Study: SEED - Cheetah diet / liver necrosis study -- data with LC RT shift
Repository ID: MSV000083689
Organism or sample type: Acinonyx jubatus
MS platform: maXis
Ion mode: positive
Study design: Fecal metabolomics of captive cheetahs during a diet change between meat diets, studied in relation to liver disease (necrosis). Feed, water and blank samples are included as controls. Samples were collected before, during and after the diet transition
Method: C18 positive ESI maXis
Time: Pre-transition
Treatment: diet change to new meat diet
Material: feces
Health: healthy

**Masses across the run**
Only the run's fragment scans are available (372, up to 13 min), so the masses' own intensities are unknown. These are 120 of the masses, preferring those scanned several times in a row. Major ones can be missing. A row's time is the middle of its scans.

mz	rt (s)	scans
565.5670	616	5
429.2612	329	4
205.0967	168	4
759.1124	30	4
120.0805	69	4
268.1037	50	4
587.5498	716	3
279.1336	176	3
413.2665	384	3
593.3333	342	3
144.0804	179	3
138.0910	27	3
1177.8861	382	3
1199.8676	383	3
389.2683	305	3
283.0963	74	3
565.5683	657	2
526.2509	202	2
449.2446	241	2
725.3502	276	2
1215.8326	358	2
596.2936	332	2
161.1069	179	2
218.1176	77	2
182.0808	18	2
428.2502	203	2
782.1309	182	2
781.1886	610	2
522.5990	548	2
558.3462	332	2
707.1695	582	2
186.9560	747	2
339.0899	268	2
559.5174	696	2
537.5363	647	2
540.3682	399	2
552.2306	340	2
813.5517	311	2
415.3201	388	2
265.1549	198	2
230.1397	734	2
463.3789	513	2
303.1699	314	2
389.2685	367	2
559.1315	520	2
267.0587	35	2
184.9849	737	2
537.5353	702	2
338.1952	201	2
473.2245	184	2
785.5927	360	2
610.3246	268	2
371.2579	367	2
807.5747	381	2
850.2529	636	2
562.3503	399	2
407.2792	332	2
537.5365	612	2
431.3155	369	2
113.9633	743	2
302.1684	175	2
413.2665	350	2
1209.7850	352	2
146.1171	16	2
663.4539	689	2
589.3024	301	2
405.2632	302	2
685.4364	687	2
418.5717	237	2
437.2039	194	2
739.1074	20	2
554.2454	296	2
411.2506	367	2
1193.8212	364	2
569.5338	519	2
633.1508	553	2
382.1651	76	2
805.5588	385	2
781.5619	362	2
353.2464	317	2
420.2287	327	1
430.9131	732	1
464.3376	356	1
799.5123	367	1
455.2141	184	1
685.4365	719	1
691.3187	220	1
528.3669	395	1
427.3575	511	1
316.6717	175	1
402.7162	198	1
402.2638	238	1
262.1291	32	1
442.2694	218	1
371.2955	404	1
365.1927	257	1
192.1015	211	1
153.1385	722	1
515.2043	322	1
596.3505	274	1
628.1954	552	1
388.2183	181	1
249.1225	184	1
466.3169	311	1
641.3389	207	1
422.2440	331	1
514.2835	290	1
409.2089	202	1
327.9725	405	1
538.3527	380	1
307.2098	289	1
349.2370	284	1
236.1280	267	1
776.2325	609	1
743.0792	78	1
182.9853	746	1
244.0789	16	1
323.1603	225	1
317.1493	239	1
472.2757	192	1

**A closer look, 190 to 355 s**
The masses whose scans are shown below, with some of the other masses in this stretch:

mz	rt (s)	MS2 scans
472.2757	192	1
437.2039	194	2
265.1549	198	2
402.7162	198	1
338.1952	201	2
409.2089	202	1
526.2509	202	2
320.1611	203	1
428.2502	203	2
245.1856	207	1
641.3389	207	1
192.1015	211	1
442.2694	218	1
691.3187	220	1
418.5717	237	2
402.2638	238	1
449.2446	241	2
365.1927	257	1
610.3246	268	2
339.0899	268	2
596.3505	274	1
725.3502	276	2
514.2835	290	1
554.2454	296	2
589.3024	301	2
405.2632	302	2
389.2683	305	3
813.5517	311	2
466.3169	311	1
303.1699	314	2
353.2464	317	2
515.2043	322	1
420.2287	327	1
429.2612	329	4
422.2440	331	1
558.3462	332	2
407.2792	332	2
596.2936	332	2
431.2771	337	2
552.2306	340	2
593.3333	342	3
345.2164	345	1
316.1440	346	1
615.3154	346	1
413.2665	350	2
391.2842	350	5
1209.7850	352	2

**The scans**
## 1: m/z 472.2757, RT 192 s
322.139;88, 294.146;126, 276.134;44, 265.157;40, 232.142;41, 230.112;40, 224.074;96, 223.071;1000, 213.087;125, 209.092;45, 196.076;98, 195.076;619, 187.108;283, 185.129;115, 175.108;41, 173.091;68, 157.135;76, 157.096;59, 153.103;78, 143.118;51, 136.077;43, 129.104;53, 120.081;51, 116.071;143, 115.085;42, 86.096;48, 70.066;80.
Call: Ion C21H38N5O7+, likely [M+H]+ of C21H37N5O7; structure open. Likely class: Polypeptides. A better scan would help confirm this.
Peak assignments:
- 86.096 = C5H12N+
- 116.071 = C5H10NO2+
- 120.081 = C8H10N+
- 143.118 = C7H15N2O+
- 157.096 = C7H13N2O2+
- 173.091 = C7H13N2O3+
- 175.108 = C7H15N2O3+
- 195.076 = C9H11N2O3+
- 196.076 = C13H10NO+
- 213.087 = C9H13N2O4+
- 223.071 = C10H11N2O4+
- 230.112 = C9H16N3O4+
- 294.146 = C16H22O5+•

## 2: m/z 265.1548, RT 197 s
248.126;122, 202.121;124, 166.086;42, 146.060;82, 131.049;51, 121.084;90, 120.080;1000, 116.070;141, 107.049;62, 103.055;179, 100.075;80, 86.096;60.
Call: Likely 2-(5-aminopentanoylamino)-3-phenylpropanoic acid, NCCCCC(=O)NC(Cc1ccccc1)C(=O)O (C14H20N2O3, [M+H]+).
Chance of each structure for C14H20N2O3 [M+H]+:
- 2-(5-aminopentanoylamino)-3-phenylpropanoic acid, NCCCCC(=O)NC(Cc1ccccc1)C(=O)O: 73%
- something else: 27%
Peak assignments:
- 86.096 = C5H12N+ (loss of C9H9NO3)
- 100.075 = C5H10NO+ (piece *C(=O)CCCCN)
- 103.055 = C8H7+ (loss of C6H14N2O3)
- 107.049 = C7H7O+ (loss of C7H14N2O2)
- 116.070 = C5H10NO2+ (loss of C9H11NO)
- 120.080 = C8H10N+ phenylalanine immonium
- 131.049 = C9H7O+ (loss of C5H14N2O2)
- 146.060 = C9H8NO+ (loss of C5H13NO2)
- 166.086 = C9H12NO2+ (piece *NC(Cc1ccccc1)C(=O)O)
- 202.121 = C13H16NO+ (loss of CH5NO2)
- 248.126 = C14H18NO3+ (loss of NH3)

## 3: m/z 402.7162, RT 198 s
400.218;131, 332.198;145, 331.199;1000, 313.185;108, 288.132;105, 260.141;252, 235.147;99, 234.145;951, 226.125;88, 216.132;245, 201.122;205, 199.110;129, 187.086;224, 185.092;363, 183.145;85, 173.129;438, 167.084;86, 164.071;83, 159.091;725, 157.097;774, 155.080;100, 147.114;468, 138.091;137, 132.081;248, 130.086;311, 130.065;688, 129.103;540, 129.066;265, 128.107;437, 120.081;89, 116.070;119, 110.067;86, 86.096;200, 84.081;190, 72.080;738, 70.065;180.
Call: Fragments with one fitting formula: 159.091 C10H11N2+, 157.097 C7H13N2O2+, 138.091 C8H12NO+, 132.081 C9H10N+, 130.086 C6H12NO2+, 130.065 C9H8N+, 129.103 C6H13N2O+, 129.066 C5H9N2O2+, 128.107 C7H14NO+, 120.081 C8H10N+, 116.070 C5H10NO2+, 86.096 C5H12N+, 72.080 C4H10N+, 70.065 C4H8N+.

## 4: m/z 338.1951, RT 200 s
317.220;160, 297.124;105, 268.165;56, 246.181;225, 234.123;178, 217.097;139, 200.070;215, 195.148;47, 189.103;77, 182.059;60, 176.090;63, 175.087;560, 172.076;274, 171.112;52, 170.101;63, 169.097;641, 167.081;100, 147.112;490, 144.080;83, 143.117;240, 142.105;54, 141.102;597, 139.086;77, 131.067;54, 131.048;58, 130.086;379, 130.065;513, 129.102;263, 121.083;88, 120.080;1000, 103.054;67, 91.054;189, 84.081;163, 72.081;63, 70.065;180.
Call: Fragments with one fitting formula: 147.112 C6H15N2O2+, 144.080 C10H10N+, 143.117 C7H15N2O+, 141.102 C7H13N2O+, 139.086 C7H11N2O+, 130.086 C6H12NO2+, 130.065 C9H8N+, 129.102 C6H13N2O+, 120.080 C8H10N+, 103.054 C8H7+, 91.054 C7H7+, 84.081 C5H10N+, 72.081 C4H10N+, 70.065 C4H8N+.

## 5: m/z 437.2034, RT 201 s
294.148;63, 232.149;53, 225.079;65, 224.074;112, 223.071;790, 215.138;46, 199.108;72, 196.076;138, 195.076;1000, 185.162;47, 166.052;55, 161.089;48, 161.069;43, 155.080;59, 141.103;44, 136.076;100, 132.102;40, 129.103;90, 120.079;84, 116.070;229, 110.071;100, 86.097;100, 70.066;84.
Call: Ion formula probably C20H29N4O7+.
Peak assignments:
- 70.066 = C4H8N+
- 86.097 = C5H12N+
- 110.071 = C5H8N3+
- 116.070 = C5H10NO2+
- 132.102 = C6H14NO2+
- 136.076 = C8H10NO+
- 155.080 = C7H11N2O2+
- 195.076 = C9H11N2O3+
- 199.108 = C9H15N2O3+
- 215.138 = C10H19N2O3+
- 223.071 = C10H11N2O4+
- 294.148 = C19H20NO2+

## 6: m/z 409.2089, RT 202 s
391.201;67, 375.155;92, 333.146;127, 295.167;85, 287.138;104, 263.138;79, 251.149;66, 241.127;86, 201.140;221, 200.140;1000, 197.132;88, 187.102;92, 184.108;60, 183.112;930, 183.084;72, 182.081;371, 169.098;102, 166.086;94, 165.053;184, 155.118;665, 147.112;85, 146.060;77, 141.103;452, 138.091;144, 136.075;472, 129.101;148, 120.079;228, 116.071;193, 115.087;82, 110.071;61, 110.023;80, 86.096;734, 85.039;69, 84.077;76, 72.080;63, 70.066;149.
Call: [M+H]+ of C19H28N4O6; a weak lead is Asn-Leu-Tyr, CC(C)CC(NC(=O)C(N)CC(N)=O)C(=O)NC(Cc1ccc(O)cc1)C(=O)O or something close to it. Likely class: Polypeptides.
Chance of each structure for C19H28N4O6 [M+H]+:
- Asn-Leu-Tyr, CC(C)CC(NC(=O)C(N)CC(N)=O)C(=O)NC(Cc1ccc(O)cc1)C(=O)O: 42%
- Asn-Ile-Tyr, CCC(C)C(NC(=O)C(N)CC(N)=O)C(=O)NC(Cc1ccc(O)cc1)C(=O)O: 10%
- something else: 48%
Peak assignments:
- 70.066 = C4H8N+
- 72.080 = C4H10N+
- 85.039 = C3H5N2O+
- 86.096 = C5H12N+
- 110.023 = C5H4NO2+
- 110.071 = C5H8N3+
- 115.087 = C5H11N2O+
- 116.071 = C5H10NO2+
- 129.101 = C6H13N2O+
- 136.075 = C8H10NO+
- 138.091 = C8H12NO+
- 141.103 = C7H13N2O+
- 146.060 = C9H8NO+
- 147.112 = C6H15N2O2+
- 165.053 = C7H7N3O2+•
- 166.086 = C9H12NO2+
- 169.098 = C8H13N2O2+
- 182.081 = C9H12NO3+
- 183.112 = C9H15N2O2+
- 184.108 = C8H14N3O2+
- 197.132 = C15H17+
- 263.138 = C14H19N2O3+ (loss of C5H10N2O3)
- 287.138 = C16H19N2O3+ (loss of C3H10N2O3)

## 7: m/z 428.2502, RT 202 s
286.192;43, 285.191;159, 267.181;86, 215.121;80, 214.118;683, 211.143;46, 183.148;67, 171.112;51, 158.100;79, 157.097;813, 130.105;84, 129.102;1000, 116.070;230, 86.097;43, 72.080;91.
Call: [M+H]+ of C19H33N5O6; a weak lead is CC(C)C(NC(=O)CN)C(=O)NCC(=O)NC(C(=O)N1CCCC1C(=O)O)C(C)C or something close to it. Likely class: Polypeptides.
Peak assignments:
- 72.080 = C4H10N+
- 86.097 = C5H12N+
- 116.070 = C5H10NO2+
- 129.102 = C6H13N2O+
- 157.097 = C7H13N2O2+
- 171.112 = C8H15N2O2+
- 183.148 = C10H19N2O+
- 211.143 = C11H19N2O2+
- 214.118 = C9H16N3O3+
- 267.181 = C13H23N4O2+ (loss of C6H11NO4)
- 285.191 = C13H25N4O3+ (loss of C6H9NO3)

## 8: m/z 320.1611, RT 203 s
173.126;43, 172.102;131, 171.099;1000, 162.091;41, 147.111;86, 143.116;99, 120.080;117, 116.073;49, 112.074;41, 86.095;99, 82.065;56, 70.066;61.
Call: [M+H]+ of C16H21N3O4; a weak lead is Pro-Phe-Gly, O=C(O)CNC(=O)C(Cc1ccccc1)NC(=O)C1CCCN1 or something close to it. A better scan would help confirm this.
Peak assignments:
- 82.065 = C5H8N+
- 86.095 = C5H12N+
- 120.080 = C8H10N+
- 162.091 = C10H12NO+ (loss of C6H10N2O3)

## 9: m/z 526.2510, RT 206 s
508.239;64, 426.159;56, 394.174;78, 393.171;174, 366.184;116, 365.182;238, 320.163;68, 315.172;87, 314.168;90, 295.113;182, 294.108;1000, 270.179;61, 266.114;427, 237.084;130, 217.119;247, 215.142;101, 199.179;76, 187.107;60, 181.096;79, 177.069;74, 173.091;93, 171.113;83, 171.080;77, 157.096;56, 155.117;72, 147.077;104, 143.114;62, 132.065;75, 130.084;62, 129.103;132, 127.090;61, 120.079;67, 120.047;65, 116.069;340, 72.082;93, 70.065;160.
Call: Fragments with one fitting formula: 173.091 C7H13N2O3+, 132.065 C5H10NO3+, 70.065 C4H8N+.

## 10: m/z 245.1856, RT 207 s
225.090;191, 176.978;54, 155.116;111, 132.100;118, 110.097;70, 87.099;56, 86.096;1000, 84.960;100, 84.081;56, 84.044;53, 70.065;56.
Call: [M+H]+ of C12H24N2O3; a weak lead is H-Leu-Ile-OH, CCC(C)C(NC(=O)C(N)CC(C)C)C(=O)O or something close to it. Likely class: Carboxylic acids and derivatives. A better scan would help confirm this.
Peak assignments:
- 70.065 = C4H8N+ (loss of C8H17NO3)
- 84.044 = C4H6NO+ (loss of C8H19NO2)
- 84.081 = C5H10N+ (loss of C7H15NO3)
- 86.096 = C5H12N+ (loss of C7H13NO3)

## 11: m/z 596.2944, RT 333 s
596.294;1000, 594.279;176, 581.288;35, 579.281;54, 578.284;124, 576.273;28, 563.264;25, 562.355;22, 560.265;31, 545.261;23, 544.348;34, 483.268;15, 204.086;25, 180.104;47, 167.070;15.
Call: Mass differences fit H2O to 578.284. Fragments with one fitting formula: 167.070 C9H11O3+.

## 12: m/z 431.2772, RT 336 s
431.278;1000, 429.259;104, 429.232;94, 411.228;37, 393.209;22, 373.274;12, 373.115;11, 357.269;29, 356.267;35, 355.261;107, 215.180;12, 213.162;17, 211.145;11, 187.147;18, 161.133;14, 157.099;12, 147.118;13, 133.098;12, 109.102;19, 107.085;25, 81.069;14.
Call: The ion is C24H40NaO5+.

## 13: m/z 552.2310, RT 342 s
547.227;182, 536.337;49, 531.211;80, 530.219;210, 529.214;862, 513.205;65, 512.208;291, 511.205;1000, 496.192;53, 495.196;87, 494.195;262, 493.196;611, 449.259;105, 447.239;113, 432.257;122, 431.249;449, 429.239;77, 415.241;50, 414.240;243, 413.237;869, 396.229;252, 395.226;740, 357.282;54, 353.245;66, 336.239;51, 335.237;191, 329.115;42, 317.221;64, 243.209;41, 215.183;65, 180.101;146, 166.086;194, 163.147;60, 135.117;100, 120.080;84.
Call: Fragments with one fitting formula: 163.147 C12H19+, 135.117 C10H15+, 120.080 C8H10N+.

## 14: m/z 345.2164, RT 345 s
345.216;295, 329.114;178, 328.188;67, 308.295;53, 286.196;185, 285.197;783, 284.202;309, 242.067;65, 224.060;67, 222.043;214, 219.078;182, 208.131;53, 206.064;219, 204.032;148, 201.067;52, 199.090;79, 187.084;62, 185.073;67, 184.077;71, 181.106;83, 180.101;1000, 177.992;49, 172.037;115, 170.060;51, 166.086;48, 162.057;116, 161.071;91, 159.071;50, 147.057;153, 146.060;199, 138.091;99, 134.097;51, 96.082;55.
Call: The ion is C20H29N2O3+. A better scan would help confirm this.

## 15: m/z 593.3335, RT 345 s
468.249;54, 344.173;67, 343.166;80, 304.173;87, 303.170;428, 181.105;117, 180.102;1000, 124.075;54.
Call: [M+H]+ of C33H44N4O6; best candidate, uncertain: Urobilinogen, CCC1=C(C)C(Cc2[nH]c(Cc3[nH]c(CC4NC(=O)C(C)=C4CC)c(C)c3CCC(=O)O)c(CCC(=O)O)c2C)NC1=O. Likely class: Tetrapyrroles and derivatives.
Chance of each structure for C33H44N4O6 [M+H]+:
- Urobilinogen, CCC1=C(C)C(Cc2[nH]c(Cc3[nH]c(CC4NC(=O)C(C)=C4CC)c(C)c3CCC(=O)O)c(CCC(=O)O)c2C)NC1=O: 65%
- CCC1=C(C)C(Cc2[nH]c(Cc3[nH]c(CC4NC(=O)C(CC)=C4C)c(C)c3CCC(=O)O)c(CCC(=O)O)c2C)NC1=O: 6%
- something else: 29%
Peak assignments:
- 124.075 = C7H10NO+
- 180.102 = C10H14NO2+
- 303.170 = C17H23N2O3+

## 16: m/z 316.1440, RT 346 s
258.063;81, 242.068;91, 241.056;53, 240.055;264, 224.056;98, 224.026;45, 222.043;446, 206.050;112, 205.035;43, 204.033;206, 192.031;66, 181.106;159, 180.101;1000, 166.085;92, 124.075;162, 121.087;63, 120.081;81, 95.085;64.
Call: Reads as calcium adduct ion (CaC13H26NO5+).

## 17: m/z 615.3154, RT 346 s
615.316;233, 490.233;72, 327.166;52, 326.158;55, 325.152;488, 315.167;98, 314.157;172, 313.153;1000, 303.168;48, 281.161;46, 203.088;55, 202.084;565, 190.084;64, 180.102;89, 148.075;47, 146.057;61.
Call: Comes out with scan 15, and together they fit one molecule, C33H44N4O6, as [M+H]+ there and [M+Na]+ here. Likely Urobilinogen, CCC1=C(C)C(Cc2[nH]c(Cc3[nH]c(CC4NC(=O)C(C)=C4CC)c(C)c3CCC(=O)O)c(CCC(=O)O)c2C)NC1=O (C33H44N4O6, [M+Na]+). Likely class: Tetrapyrroles and derivatives.
Chance of each structure for C33H44N4O6 [M+Na]+:
- Urobilinogen, CCC1=C(C)C(Cc2[nH]c(Cc3[nH]c(CC4NC(=O)C(C)=C4CC)c(C)c3CCC(=O)O)c(CCC(=O)O)c2C)NC1=O: 71%
- CCC1=C(C)C(Cc2[nH]c(Cc3[nH]c(CC4NC(=O)C(CC)=C4C)c(C)c3CCC(=O)O)c(CCC(=O)O)c2C)NC1=O: 8%
- something else: 21%
Peak assignments:
- 146.057 = C7H9NNaO+
- 148.075 = C9H10NO+
- 180.102 = C10H14NO2+
- 190.084 = C9H13NNaO2+
- 281.161 = C16H22N2NaO+
- 303.168 = C15H24N2NaO3+
- 315.167 = C16H24N2NaO3+
- 325.152 = C17H22N2NaO3+
- 326.158 = C16H24NO6+
- 615.316 = precursor

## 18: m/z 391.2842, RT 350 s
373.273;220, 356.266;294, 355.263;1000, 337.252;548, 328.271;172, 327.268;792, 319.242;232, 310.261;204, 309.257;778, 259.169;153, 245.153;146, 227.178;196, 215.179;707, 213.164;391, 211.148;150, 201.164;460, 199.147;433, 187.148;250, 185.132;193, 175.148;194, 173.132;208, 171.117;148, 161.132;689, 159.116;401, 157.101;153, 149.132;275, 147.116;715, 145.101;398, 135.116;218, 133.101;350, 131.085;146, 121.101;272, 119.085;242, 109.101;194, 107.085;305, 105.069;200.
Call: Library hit: 12-Ketolithocholic acid; C24H38O4; [M+H]+; CC(CCC(=O)O)C1CCC2C3CCC4CC(O)CCC4(C)C3CC(=O)C12C. Belongs to Steroids and steroid derivatives.
Peak assignments:
- 105.069 = C8H9+
- 107.085 = C8H11+
- 109.101 = C8H13+
- 119.085 = C9H11+
- 121.101 = C9H13+
- 131.085 = C10H11+
- 133.101 = C10H13+
- 135.116 = C10H15+
- 145.101 = C11H13+
- 147.116 = C11H15+
- 149.132 = C11H17+
- 157.101 = C12H13+
- 159.116 = C12H15+
- 161.132 = C12H17+
- 171.117 = C13H15+
- 173.132 = C13H17+
- 175.148 = C13H19+
- 185.132 = C14H17+
- 187.148 = C14H19+
- 199.147 = C15H19+ (loss of C9H20O4)
- 201.164 = C15H21+ (loss of C9H18O4)
- 211.148 = C16H19+
- 213.164 = C16H21+ (loss of C8H18O4)
- 215.179 = C16H23+ (loss of C8H16O4)
- 227.178 = C17H23+ (loss of C7H16O4)
- 245.153 = C16H21O2+ (loss of C8H18O2)
- 259.169 = C17H23O2+ (loss of C7H16O2)
- 309.257 = C23H33+
- 319.242 = C24H31+
- 327.268 = C23H35O+ (loss of CH2O2 + H2O)
- 337.252 = C24H33O+ (loss of 3 H2O)
- 355.263 = C24H35O2+ (loss of 2 H2O)
- 373.273 = C24H37O3+ (loss of H2O)

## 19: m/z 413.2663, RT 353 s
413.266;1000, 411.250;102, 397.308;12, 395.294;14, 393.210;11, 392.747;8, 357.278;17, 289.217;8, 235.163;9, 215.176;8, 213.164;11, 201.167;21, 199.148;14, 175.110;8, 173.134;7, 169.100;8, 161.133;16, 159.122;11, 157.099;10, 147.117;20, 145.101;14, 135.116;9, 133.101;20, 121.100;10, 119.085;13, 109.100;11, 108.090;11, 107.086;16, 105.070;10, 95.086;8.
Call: Appears at about the same time as scan 18, and the two masses fit one molecule, C24H38O4, as [M+H]+ there and [M+Na]+ here. The ion is then C24H38NaO4+.

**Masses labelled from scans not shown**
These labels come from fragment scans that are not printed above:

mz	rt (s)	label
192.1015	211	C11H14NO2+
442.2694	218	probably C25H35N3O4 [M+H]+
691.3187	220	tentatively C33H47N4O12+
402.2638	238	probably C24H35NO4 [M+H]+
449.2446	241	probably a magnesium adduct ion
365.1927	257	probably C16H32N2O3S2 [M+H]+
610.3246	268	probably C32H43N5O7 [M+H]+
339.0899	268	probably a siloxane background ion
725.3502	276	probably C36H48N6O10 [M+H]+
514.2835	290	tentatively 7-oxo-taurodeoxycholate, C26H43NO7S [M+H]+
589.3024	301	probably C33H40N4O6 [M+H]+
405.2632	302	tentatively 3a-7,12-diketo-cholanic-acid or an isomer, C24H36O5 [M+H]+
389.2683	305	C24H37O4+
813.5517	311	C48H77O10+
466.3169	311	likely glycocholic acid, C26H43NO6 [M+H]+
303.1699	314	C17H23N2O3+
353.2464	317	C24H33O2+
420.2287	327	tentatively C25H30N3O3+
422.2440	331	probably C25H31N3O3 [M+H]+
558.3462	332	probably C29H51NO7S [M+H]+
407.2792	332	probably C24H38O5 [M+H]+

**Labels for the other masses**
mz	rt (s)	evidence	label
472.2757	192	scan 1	probably C21H37N5O7 [M+H]+
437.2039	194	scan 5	tentatively C20H29N4O7+
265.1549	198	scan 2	likely 2-(5-aminopentanoylamino)-3-phenylpropanoic acid, C14H20N2O3 [M+H]+
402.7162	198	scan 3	no label
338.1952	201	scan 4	no label
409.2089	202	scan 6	tentatively Asn-Leu-Tyr or an isomer, C19H28N4O6 [M+H]+
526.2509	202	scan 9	no label
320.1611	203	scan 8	tentatively Pro-Phe-Gly or an isomer, C16H21N3O4 [M+H]+
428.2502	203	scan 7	tentatively CC(C)C(NC(=O)CN)C(=O)NCC(=O)NC(C(=O)N1CCCC1C(=O)O)C(C)C or an isomer, C19H33N5O6 [M+H]+
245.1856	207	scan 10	tentatively H-Leu-Ile-OH or an isomer, C12H24N2O3 [M+H]+
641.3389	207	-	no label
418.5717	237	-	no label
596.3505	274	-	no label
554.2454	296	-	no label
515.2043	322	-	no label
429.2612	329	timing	probably [M+Na]+ of the molecule that gives 407.2792 (C24H38O5)
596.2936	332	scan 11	no label
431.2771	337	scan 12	probably C24H40NaO5+
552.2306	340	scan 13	no label
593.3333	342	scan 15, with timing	probably [M+H]+ of the molecule that gives 615.3154 (likely Urobilinogen)
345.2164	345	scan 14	probably C20H29N2O3+
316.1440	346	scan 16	probably a calcium adduct ion
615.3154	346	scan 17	likely Urobilinogen, C33H44N4O6 [M+Na]+
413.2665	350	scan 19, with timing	probably [M+Na]+ of the molecule that gives 391.2842 (putatively 12-Ketolithocholic acid)
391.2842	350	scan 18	putatively 12-Ketolithocholic acid, C24H38O4 [M+H]+
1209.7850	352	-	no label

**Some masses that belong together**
- At 332 s, 2 masses probably come from one molecule, C24H38O5: 407.2792 [M+H]+ and 429.2612 [M+Na]+.
- At 346 s, 2 masses probably come from one molecule, likely Urobilinogen (C33H44N4O6): 615.3154 [M+Na]+ and 593.3333 [M+H]+.
- At 350 s, 2 masses probably come from one molecule, putatively 12-Ketolithocholic acid (C24H38O4): 391.2842 [M+H]+ and 413.2665 [M+Na]+.